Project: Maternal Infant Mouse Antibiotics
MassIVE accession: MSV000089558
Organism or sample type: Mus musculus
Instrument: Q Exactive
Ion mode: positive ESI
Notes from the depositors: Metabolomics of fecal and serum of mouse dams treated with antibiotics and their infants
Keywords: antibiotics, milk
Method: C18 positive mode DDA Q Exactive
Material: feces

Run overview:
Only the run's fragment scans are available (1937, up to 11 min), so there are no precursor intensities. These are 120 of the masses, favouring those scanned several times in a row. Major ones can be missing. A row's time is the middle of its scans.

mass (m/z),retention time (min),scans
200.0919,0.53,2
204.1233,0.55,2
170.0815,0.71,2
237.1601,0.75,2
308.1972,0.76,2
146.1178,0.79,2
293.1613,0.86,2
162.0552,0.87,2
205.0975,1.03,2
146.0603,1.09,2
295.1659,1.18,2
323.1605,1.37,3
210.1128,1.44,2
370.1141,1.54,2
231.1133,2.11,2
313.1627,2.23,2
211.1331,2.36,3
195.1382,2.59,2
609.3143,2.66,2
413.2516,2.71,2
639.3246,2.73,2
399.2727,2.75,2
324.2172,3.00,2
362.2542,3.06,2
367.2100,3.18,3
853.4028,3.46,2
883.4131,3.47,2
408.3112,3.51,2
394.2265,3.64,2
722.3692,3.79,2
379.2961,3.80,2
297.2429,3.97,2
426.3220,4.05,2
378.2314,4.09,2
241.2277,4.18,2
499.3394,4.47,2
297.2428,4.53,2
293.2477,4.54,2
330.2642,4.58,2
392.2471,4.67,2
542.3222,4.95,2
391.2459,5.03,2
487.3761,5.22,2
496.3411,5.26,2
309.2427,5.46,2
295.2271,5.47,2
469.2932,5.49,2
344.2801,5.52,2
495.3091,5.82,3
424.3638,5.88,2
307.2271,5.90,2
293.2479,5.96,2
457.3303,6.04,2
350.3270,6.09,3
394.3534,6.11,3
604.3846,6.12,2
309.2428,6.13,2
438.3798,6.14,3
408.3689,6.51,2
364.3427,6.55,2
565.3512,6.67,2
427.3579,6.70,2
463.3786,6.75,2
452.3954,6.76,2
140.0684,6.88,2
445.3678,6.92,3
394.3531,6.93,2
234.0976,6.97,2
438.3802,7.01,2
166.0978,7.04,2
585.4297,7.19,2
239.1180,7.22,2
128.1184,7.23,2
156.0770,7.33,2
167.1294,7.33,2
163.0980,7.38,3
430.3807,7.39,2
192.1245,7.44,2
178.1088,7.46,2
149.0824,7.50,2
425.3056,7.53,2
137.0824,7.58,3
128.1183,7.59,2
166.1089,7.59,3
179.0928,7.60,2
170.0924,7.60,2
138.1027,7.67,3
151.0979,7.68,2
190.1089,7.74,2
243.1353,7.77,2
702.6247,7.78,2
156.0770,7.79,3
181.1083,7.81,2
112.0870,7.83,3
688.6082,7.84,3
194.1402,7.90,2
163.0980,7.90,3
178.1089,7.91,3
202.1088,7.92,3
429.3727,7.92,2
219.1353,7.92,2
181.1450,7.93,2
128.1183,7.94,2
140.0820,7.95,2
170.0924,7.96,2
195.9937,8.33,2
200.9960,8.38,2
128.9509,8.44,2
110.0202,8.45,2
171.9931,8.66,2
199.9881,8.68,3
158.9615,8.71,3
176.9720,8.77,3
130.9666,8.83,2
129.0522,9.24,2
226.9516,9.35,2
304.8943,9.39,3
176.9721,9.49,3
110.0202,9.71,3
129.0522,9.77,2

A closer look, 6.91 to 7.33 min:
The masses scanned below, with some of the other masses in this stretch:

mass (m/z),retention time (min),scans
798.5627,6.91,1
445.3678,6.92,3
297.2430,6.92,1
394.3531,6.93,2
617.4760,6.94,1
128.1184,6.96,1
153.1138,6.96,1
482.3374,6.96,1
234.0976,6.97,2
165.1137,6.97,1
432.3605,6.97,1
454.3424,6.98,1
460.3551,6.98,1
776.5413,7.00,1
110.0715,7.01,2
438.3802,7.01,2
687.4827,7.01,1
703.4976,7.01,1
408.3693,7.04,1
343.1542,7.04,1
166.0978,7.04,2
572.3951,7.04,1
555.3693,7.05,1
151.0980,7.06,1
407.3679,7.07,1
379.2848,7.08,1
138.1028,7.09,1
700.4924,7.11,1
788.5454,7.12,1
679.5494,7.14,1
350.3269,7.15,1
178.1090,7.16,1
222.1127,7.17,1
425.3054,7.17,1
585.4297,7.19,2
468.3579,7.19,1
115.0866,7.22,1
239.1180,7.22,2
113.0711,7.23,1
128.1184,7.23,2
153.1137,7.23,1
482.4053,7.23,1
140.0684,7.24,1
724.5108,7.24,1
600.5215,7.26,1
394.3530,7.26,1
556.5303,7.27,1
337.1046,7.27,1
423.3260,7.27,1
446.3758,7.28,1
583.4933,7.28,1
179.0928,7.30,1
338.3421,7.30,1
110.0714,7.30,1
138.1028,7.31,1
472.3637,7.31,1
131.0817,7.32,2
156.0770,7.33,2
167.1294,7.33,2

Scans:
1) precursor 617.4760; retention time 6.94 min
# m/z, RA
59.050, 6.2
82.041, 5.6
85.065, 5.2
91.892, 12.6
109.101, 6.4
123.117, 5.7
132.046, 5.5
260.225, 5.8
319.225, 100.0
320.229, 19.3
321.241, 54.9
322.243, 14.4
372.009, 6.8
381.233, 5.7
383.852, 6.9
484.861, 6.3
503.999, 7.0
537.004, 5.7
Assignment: Likely formula C36H66O6 ([M+Na]+, ion C36H66NaO6+).
Annotated peaks:
- 59.050 C3H7O+
- 85.065 C5H9O+
- 109.101 C8H13+
- 123.117 C9H15+
- 319.225 C18H32NaO3+
- 321.241 C18H34NaO3+

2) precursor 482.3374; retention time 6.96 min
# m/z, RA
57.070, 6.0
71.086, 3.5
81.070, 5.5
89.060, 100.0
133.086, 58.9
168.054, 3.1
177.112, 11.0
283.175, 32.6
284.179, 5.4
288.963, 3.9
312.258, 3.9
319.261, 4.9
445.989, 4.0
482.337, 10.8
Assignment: Low-mass fragments fit 133.086 C6H13O3+, 89.060 C4H9O2+, 81.070 C6H9+, 57.070 C4H9+.

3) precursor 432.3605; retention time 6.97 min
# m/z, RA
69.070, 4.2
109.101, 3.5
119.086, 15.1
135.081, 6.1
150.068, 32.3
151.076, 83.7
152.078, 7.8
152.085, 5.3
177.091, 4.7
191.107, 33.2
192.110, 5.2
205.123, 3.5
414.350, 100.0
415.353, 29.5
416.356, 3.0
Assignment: Neutral losses: H2O to 414.350. Low-mass fragments fit 151.076 C9H11O2+, 135.081 C9H11O+, 119.086 C9H11+. Tentative formulas, best first: C24H51NO3P+ 0.16.

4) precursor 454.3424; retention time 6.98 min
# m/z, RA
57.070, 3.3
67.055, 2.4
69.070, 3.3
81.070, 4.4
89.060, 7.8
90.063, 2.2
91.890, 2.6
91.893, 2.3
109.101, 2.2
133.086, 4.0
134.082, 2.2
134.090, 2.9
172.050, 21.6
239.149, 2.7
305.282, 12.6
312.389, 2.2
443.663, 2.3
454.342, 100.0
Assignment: Low-mass fragments fit 133.086 C6H13O3+, 109.101 C8H13+, 89.060 C4H9O2+, 81.070 C6H9+, 69.070 C5H9+, 67.055 C5H7+, 57.070 C4H9+.

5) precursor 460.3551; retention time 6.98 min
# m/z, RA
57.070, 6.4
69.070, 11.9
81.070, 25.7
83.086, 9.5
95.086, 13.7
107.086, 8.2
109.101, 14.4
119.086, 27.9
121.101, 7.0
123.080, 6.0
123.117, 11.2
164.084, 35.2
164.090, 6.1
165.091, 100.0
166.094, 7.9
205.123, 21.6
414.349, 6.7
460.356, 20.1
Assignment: Tentative formulas, best first: C25H51NO4P+ 0.70; C27H46N3O3+ 0.23. If right, neutral C25H50NO4P, [M+H]+. Under C25H51NO4P+: fragment formulas: 123.117 C9H15+, 123.080 C8H11O+, 121.101 C9H13+, 119.086 C9H11+, 109.101 C8H13+, 107.086 C8H11+, 95.086 C7H11+, 83.086 C6H11+, 81.070 C6H9+, 69.070 C5H9+, 57.070 C4H9+.

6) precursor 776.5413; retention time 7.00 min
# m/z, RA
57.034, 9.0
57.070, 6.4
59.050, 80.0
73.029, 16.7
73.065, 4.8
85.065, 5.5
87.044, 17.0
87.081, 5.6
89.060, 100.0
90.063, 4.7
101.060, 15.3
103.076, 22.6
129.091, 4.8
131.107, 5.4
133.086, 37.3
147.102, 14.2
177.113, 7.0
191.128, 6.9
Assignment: Low-mass fragments fit 147.102 C7H15O3+, 133.086 C6H13O3+, 131.107 C7H15O2+, 103.076 C5H11O2+, 101.060 C5H9O2+, 89.060 C4H9O2+, 87.081 C5H11O+, 87.044 C4H7O2+, 85.065 C5H9O+, 73.029 C3H5O2+, 59.050 C3H7O+, 57.070 C4H9+, 57.034 C3H5O+.

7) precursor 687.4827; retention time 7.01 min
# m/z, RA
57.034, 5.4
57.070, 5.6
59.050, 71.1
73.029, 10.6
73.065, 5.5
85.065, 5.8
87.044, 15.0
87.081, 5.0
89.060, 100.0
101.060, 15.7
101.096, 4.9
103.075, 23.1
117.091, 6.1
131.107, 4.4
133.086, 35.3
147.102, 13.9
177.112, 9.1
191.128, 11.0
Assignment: Low-mass fragments fit 147.102 C7H15O3+, 133.086 C6H13O3+, 117.091 C6H13O2+, 103.075 C5H11O2+, 101.060 C5H9O2+, 89.060 C4H9O2+, 87.081 C5H11O+, 87.044 C4H7O2+, 85.065 C5H9O+, 73.065 C4H9O+, 73.029 C3H5O2+, 59.050 C3H7O+, 57.070 C4H9+, 57.034 C3H5O+.

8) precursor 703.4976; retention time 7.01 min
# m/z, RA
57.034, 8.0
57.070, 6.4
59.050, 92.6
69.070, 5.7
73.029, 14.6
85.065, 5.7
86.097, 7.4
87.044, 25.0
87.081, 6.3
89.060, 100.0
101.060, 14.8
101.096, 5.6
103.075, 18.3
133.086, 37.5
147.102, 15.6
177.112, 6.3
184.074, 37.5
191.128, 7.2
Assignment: Low-mass fragments fit 147.102 C7H15O3+, 133.086 C6H13O3+, 103.075 C5H11O2+, 101.096 C6H13O+, 101.060 C5H9O2+, 89.060 C4H9O2+, 87.081 C5H11O+, 87.044 C4H7O2+, 86.097 C5H12N+, 85.065 C5H9O+, 73.029 C3H5O2+, 69.070 C5H9+, 59.050 C3H7O+, 57.070 C4H9+, 57.034 C3H5O+.

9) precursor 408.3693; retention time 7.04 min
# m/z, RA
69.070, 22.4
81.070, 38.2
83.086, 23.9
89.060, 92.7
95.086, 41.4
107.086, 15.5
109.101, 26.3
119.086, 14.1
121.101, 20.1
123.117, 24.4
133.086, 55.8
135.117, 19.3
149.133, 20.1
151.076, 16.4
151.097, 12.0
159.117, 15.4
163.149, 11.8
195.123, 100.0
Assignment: Tentatively 2-[2-[2-(2-tetradecoxyethoxy)ethoxy]ethoxy]ethanol, CCCCCCCCCCCCCCOCCOCCOCCOCCO or a related isomer (C22H46O5, [M+NH4]+). A better scan would help confirm this.
Annotated peaks:
- 69.070 C5H9+
- 81.070 C6H9+
- 83.086 C6H11+
- 95.086 C7H11+
- 107.086 C8H11+
- 109.101 C8H13+
- 119.086 C9H11+
- 121.101 C9H13+
- 123.117 C9H15+
- 135.117 C10H15+
- 149.133 C11H17+
- 151.097 C6H15O4+
- 159.117 C12H15+
- 163.149 C12H19+
- 195.123 C8H19O5+

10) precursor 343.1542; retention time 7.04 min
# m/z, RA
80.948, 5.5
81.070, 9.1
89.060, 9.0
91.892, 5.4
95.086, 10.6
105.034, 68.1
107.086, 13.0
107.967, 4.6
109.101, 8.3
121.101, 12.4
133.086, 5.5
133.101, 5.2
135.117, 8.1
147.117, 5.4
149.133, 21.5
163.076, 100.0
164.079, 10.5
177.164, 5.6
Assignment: Tentatively Di(propylene glycol) dibenzoate, CC(COCC(C)OC(=O)c1ccccc1)OC(=O)c1ccccc1 or a related isomer (C20H22O5, [M+H]+).
Annotated peaks:
- 81.070 C6H9+
- 95.086 C7H11+
- 105.034 C7H5O+
- 107.086 C8H11+
- 109.101 C8H13+
- 121.101 C9H13+
- 133.101 C10H13+
- 135.117 C10H15+
- 147.117 C11H15+ (loss of C9H8O5)
- 149.133 C11H17+ (loss of C9H6O5)
- 163.076 C10H11O2+ (loss of C10H12O3)
Structure candidates for C20H22O5 [M+H]+, most likely first:
- Di(propylene glycol) dibenzoate, CC(COCC(C)OC(=O)c1ccccc1)OC(=O)c1ccccc1 (39%)
- 2-(2-benzoyloxypropoxy)propyl benzoate, CC(COC(=O)c1ccccc1)OCC(C)OC(=O)c1ccccc1 (16%)
- 3-(3-benzoyloxypropoxy)propyl benzoate, O=C(OCCCOCCCOC(=O)c1ccccc1)c1ccccc1 (15%)
- 1-(1-benzoyloxypropoxy)propyl benzoate, CCC(OC(=O)c1ccccc1)OC(CC)OC(=O)c1ccccc1 (4%)
- 2-(1-benzoyloxypropan-2-yloxy)propyl benzoate, CC(COC(=O)c1ccccc1)OC(C)COC(=O)c1ccccc1 (3%)
- something else (23%)

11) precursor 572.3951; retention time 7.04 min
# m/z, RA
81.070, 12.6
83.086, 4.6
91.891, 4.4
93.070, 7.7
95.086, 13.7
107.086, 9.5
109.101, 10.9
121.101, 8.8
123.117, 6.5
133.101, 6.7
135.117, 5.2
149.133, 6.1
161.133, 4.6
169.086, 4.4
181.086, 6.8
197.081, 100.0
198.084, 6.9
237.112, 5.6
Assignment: Likely formula C34H50O6 ([M+NH4]+, ion C34H54NO6+).
Annotated peaks:
- 81.070 C6H9+
- 83.086 C6H11+
- 93.070 C7H9+
- 95.086 C7H11+
- 107.086 C8H11+
- 109.101 C8H13+
- 121.101 C9H13+
- 123.117 C9H15+
- 133.101 C10H13+
- 135.117 C10H15+
- 149.133 C11H17+
- 161.133 C12H17+
- 169.086 C9H13O3+
- 181.086 C10H13O3+
- 197.081 C10H13O4+
- 237.112 C13H17O4+

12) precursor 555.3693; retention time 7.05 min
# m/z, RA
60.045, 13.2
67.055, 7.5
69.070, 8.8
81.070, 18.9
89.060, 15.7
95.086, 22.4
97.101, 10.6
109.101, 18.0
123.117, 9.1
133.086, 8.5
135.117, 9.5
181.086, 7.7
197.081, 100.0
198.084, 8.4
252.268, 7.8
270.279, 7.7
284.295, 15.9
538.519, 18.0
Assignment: Appears at about the same time as scan 11, and the two masses fit one molecule, C34H50O6, as [M+NH4]+ there and [M+H]+ here. So this ion is probably C34H51O6+.
Annotated peaks:
- 67.055 C5H7+
- 69.070 C5H9+
- 81.070 C6H9+
- 95.086 C7H11+
- 97.101 C7H13+
- 109.101 C8H13+
- 123.117 C9H15+
- 135.117 C10H15+
- 181.086 C10H13O3+
- 197.081 C10H13O4+

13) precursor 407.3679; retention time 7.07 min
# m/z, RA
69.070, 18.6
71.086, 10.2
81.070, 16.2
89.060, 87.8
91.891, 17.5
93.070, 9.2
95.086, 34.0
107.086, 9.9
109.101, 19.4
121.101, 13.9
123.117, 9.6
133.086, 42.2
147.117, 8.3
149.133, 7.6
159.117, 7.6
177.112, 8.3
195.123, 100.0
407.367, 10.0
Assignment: Composition C30H47+; not identified further. A better scan would help confirm this. Some main peaks are unassigned, so the spectrum may be mixed.

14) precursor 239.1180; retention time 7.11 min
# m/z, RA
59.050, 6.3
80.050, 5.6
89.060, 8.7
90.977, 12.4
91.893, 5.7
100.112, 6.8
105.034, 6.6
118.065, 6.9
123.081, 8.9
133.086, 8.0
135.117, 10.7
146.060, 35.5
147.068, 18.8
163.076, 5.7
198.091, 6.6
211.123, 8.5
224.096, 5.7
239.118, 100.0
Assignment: Likely formula C15H14N2O ([M+H]+, ion C15H15N2O+). A better scan would help confirm this.
Annotated peaks:
- 59.050 C3H7O+ (loss of C12H8N2)
- 80.050 C5H6N+ (loss of C10H9NO)
- 105.034 C7H5O+ (loss of C8H10N2)
- 118.065 C8H8N+ (loss of C7H7NO)
- 123.081 C8H11O+ (loss of C7H4N2)
- 146.060 C9H8NO+ (loss of C6H7N)
- 147.068 C9H9NO+•
- 198.091 C13H12NO+ (loss of C2H3N)
- 211.123 C14H15N2+ (loss of CO)
- 239.118 precursor

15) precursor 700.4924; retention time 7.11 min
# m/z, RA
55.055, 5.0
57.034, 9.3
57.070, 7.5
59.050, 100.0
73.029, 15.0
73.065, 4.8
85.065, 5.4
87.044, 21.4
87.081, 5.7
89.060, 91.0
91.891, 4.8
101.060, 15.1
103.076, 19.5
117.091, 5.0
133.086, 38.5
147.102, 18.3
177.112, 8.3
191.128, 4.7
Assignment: Probably PC 28:0, C36H72NO8P, as [M+Na]+. A better scan would help confirm this.
Annotated peaks:
- 55.055 C4H7+
- 57.034 C3H5O+
- 57.070 C4H9+
- 59.050 C3H7O+
- 73.029 C3H5O2+
- 73.065 C4H9O+
- 85.065 C5H9O+
- 87.044 C4H7O2+
- 87.081 C5H11O+
- 101.060 C5H9O2+
- 103.076 C5H11O2+
- 117.091 C6H13O2+
- 147.102 C7H15O3+
- 191.128 C9H19O4+

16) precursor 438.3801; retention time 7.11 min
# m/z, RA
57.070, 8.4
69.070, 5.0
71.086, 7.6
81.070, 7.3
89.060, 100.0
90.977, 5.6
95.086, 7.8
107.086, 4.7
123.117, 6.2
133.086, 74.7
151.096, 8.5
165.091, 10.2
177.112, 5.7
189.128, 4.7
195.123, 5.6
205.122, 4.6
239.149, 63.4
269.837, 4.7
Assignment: Likely formula C23H48O6 ([M+NH4]+, ion C23H52NO6+).
Annotated peaks:
- 57.070 C4H9+
- 69.070 C5H9+
- 71.086 C5H11+
- 81.070 C6H9+
- 95.086 C7H11+
- 107.086 C8H11+
- 123.117 C9H15+
- 151.096 C6H15O4+
- 165.091 C10H13O2+
- 189.128 C13H17O+
- 195.123 C8H19O5+
- 239.149 C10H23O6+ (loss of C13H29N)
Structure candidates for C23H48O6 [M+NH4]+, most likely first:
- 2-[2-[2-[2-(2-tridecoxyethoxy)ethoxy]ethoxy]ethoxy]ethanol, CCCCCCCCCCCCCOCCOCCOCCOCCOCCO (13%)
- CCCCCCCCCCCC(C)OCCOCCOCCOCCOCCO (in silico) (8%)
- CCCCCCCC(CCCCC)OCCOCCOCCOCCOCCO (3%)
- something else (76%)

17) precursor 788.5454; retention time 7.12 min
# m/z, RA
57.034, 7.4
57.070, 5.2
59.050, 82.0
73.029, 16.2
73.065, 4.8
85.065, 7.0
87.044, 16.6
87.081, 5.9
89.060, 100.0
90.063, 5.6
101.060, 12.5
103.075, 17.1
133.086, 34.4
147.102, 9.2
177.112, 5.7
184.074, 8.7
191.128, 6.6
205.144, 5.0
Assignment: Low-mass fragments fit 147.102 C7H15O3+, 133.086 C6H13O3+, 103.075 C5H11O2+, 101.060 C5H9O2+, 89.060 C4H9O2+, 87.081 C5H11O+, 87.044 C4H7O2+, 85.065 C5H9O+, 73.029 C3H5O2+, 59.050 C3H7O+, 57.070 C4H9+, 57.034 C3H5O+.

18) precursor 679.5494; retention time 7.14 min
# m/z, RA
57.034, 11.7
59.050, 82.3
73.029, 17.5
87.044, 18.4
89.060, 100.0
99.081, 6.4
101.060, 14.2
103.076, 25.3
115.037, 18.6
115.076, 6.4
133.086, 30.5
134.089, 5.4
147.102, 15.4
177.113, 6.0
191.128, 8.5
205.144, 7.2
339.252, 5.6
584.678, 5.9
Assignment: Ion formula probably C39H76NaO7+.
Annotated peaks:
- 57.034 C3H5O+
- 59.050 C3H7O+
- 73.029 C3H5O2+
- 87.044 C4H7O2+
- 99.081 C6H11O+
- 101.060 C5H9O2+
- 103.076 C5H11O2+
- 115.037 C3H8NaO3+
- 115.076 C6H11O2+
- 147.102 C7H15O3+
- 191.128 C9H19O4+
- 205.144 C10H21O4+
- 339.252 C18H36NaO4+

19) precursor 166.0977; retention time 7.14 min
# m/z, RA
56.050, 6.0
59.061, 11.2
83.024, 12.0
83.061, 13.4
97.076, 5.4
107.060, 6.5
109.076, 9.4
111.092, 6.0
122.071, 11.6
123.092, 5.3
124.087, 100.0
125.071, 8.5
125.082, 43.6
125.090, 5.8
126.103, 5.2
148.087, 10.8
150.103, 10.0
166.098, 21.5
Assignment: Likely formula C8H11N3O ([M+H]+, ion C8H12N3O+).
Annotated peaks:
- 56.050 C3H6N+ (loss of C5H6N2O)
- 59.061 C2H7N2+ (loss of C6H5NO)
- 83.024 C3H3N2O+ (loss of C5H9N)
- 83.061 C4H7N2+ (loss of C4H5NO)
- 97.076 C5H9N2+ (loss of C3H3NO)
- 107.060 C6H7N2+ (loss of C2H5NO)
- 109.076 C6H9N2+ (loss of C2H3NO)
- 111.092 C6H11N2+ (loss of C2HNO)
- 122.071 C6H8N3+ (loss of C2H4O)
- 123.092 C7H11N2+ (loss of HNCO)
- 124.087 C6H10N3+ (loss of C2H2O)
- 125.071 C6H9N2O+ (loss of C2H3N)
- 148.087 C8H10N3+ (loss of H2O)
- 166.098 precursor
Structure candidates for C8H11N3O [M+H]+, most likely first:
- N-(2,5-dimethylpyrimidin-4-yl)acetamide, CC(=O)Nc1nc(C)ncc1C (in silico) (9%)
- CC(=O)Nc1cnc(C)nc1C (in silico) (4%)
- CC(=O)Nc1nc(C)cnc1C (in silico) (4%)
- something else (83%)

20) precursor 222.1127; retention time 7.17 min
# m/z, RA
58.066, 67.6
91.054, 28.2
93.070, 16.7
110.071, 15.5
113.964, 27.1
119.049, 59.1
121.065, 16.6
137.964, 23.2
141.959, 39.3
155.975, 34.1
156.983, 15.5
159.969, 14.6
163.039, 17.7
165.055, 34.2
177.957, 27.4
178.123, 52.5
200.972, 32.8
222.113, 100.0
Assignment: Composition C12H16NO3+; not identified further.

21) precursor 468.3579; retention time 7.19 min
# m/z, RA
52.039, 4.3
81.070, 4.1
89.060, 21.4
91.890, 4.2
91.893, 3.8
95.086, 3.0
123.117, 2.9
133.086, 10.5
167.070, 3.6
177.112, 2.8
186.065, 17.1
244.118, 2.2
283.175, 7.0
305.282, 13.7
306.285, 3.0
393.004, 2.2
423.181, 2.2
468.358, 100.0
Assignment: Low-mass fragments fit 133.086 C6H13O3+, 123.117 C9H15+, 95.086 C7H11+, 89.060 C4H9O2+, 81.070 C6H9+.

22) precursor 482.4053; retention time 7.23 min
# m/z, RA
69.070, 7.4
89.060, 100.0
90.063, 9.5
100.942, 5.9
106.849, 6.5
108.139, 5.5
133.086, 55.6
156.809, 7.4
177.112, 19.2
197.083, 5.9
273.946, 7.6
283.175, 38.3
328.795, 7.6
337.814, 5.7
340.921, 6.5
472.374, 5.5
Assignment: Likely formula C25H52O7 ([M+NH4]+, ion C25H56NO7+). Class: Organooxygen compounds.
Annotated peaks:
- 69.070 C5H9+
- 283.175 C12H27O7+ (loss of C13H29N)
Structure candidates for C25H52O7 [M+NH4]+, most likely first:
- CCCCCCCCCCCCCOCCOCCOCCOCCOCCOCCO (28%)
- CCCCCCCCCCCC(C)OCCOCCOCCOCCOCCOCCO (in silico) (6%)
- something else (66%)

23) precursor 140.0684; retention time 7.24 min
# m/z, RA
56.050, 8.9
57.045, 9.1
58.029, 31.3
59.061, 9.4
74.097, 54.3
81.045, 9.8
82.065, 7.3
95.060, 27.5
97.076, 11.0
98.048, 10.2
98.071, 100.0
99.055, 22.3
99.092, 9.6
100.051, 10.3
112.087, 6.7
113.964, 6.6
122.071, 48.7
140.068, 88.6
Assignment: Composition C5H11NNaO2+; not identified further. Another ion of the same compound would help confirm this.

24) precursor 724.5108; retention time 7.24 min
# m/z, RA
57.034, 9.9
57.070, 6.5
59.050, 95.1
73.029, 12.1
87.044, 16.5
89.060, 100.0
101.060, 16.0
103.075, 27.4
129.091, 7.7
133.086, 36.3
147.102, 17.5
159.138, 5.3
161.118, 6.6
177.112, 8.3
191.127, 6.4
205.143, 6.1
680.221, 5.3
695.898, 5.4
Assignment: Low-mass fragments fit 161.118 C8H17O3+, 159.138 C9H19O2+, 147.102 C7H15O3+, 133.086 C6H13O3+, 129.091 C7H13O2+, 103.075 C5H11O2+, 101.060 C5H9O2+, 89.060 C4H9O2+, 87.044 C4H7O2+, 73.029 C3H5O2+, 59.050 C3H7O+, 57.070 C4H9+, 57.034 C3H5O+. Tentative formulas, best first: C39H70N3O9+ 0.08.

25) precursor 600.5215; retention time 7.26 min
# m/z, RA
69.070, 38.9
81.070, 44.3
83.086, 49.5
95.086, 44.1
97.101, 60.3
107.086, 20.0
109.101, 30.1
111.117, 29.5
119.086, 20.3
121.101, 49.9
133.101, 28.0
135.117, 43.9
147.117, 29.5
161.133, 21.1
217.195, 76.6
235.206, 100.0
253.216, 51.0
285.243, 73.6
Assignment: Likely formula C35H66O6 ([M+NH4]+, ion C35H70NO6+).
Annotated peaks:
- 69.070 C5H9+
- 81.070 C6H9+
- 83.086 C6H11+
- 95.086 C7H11+
- 97.101 C7H13+
- 107.086 C8H11+
- 109.101 C8H13+
- 111.117 C8H15+
- 119.086 C9H11+
- 121.101 C9H13+
- 133.101 C10H13+
- 135.117 C10H15+
- 147.117 C11H15+
- 161.133 C12H17+
- 217.195 C16H25+
- 235.206 C16H27O+
- 253.216 C16H29O2+
- 285.243 C17H33O3+

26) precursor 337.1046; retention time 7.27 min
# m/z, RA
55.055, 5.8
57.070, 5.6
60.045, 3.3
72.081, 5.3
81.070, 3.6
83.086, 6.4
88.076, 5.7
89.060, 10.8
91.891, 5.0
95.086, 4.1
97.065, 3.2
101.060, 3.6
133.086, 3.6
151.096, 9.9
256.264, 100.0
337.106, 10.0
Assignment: Ion formula probably C18H18NaO5+. A better scan would help confirm this. Some main peaks are unassigned, so the spectrum may be mixed.

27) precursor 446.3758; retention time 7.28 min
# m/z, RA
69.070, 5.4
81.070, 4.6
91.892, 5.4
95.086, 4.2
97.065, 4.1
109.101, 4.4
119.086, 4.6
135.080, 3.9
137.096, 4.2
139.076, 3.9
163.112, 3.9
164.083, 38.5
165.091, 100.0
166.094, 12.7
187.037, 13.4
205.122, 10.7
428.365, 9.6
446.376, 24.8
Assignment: Low-mass fragments fit 165.091 C10H13O2+, 69.070 C5H9+. Tentative formulas, best first: C27H48N3O2+ 0.43.

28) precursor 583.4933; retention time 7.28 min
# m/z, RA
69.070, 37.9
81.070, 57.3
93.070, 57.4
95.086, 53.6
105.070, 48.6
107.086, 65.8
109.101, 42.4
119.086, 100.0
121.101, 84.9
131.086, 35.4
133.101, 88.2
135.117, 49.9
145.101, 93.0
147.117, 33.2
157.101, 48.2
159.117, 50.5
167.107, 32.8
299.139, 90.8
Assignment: Elutes with scan 25, and the two masses fit one molecule, C35H66O6, as [M+NH4]+ there and [M+H]+ here. From this scan alone: Low-mass fragments fit 167.107 C10H15O2+, 159.117 C12H15+, 157.101 C12H13+, 147.117 C11H15+, 145.101 C11H13+, 135.117 C10H15+, 133.101 C10H13+, 131.086 C10H11+, 121.101 C9H13+, 119.086 C9H11+, 109.101 C8H13+, 107.086 C8H11+, 105.070 C8H9+, 95.086 C7H11+, 93.070 C7H9+, 81.070 C6H9+, 69.070 C5H9+.

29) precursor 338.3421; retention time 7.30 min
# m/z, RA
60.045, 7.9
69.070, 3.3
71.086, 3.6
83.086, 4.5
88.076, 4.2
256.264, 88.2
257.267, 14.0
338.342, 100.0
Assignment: [M+H]+ of C22H43NO; probably N-cyclohexylhexadecanamide, CCCCCCCCCCCCCCCC(=O)NC1CCCCC1 or a near isomer.
Annotated peaks:
- 60.045 C2H6NO+
- 71.086 C5H11+
- 83.086 C6H11+
- 88.076 C4H10NO+
- 256.264 C16H34NO+ (loss of C6H10)
- 338.342 precursor

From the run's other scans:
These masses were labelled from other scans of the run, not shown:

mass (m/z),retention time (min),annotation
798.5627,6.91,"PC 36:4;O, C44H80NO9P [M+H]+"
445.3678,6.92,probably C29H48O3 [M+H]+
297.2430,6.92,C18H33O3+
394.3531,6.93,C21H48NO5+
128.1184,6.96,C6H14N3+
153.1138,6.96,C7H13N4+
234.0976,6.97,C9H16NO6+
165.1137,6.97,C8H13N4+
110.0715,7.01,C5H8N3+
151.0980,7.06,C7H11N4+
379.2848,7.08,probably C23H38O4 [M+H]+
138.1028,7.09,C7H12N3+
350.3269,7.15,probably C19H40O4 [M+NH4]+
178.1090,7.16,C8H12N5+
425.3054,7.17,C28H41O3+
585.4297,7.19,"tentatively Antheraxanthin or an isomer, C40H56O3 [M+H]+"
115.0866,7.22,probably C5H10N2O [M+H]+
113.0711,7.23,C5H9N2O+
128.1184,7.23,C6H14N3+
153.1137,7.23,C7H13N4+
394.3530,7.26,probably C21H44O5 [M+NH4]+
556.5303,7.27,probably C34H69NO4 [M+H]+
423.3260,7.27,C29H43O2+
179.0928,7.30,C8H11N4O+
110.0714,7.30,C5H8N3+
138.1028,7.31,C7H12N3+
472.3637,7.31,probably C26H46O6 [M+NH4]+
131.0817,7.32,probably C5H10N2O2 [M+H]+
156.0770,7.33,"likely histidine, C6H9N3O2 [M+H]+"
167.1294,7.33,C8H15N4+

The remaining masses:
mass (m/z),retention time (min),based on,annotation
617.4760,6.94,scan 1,probably C36H66O6 [M+Na]+
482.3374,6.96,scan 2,unknown
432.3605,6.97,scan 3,unknown
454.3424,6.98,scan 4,unknown
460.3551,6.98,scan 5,unknown
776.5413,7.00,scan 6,unknown
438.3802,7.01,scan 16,probably C23H48O6 [M+NH4]+
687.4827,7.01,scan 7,unknown
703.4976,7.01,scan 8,unknown
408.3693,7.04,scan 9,"tentatively 2-[2-[2-(2-tetradecoxyethoxy)ethoxy]ethoxy]ethanol or an isomer, C22H46O5 [M+NH4]+, usually a lab contaminant"
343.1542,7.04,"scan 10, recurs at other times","tentatively Di(propylene glycol) dibenzoate or an isomer, C20H22O5 [M+H]+, usually a lab contaminant (perhaps background, or a peak's tail)"
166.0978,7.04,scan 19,probably C8H11N3O [M+H]+
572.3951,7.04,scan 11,probably C34H50O6 [M+NH4]+
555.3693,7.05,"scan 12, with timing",probably [M+H]+ of the molecule that gives 572.3951 (C34H50O6)
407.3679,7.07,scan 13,probably C30H47+ (the spectrum may be mixed)
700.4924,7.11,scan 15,"likely PC 28:0, C36H72NO8P [M+Na]+"
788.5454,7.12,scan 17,unknown
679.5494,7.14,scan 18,tentatively C39H76NaO7+
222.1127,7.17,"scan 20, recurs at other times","probably C12H16NO3+ (perhaps background, or a peak's tail)"
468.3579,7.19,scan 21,unknown
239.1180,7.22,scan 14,probably C15H14N2O [M+H]+
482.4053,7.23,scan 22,probably C25H52O7 [M+NH4]+
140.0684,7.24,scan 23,probably C5H11NNaO2+
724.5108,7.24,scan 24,unknown
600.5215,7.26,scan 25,probably C35H66O6 [M+NH4]+
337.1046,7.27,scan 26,tentatively C18H18NaO5+ (the spectrum may be mixed)
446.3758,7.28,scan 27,unknown
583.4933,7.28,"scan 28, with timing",probably [M+H]+ of the molecule that gives 600.5215 (C35H66O6)
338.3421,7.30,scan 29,"likely N-cyclohexylhexadecanamide or an isomer, C22H43NO [M+H]+, usually a lab contaminant"

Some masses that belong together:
- At 7.04 min, 2 masses probably come from one molecule, C34H50O6: 572.3951 [M+NH4]+ and 555.3693 [M+H]+.
- At 7.26 min, 2 masses probably come from one molecule, C35H66O6: 600.5215 [M+NH4]+ and 583.4933 [M+H]+.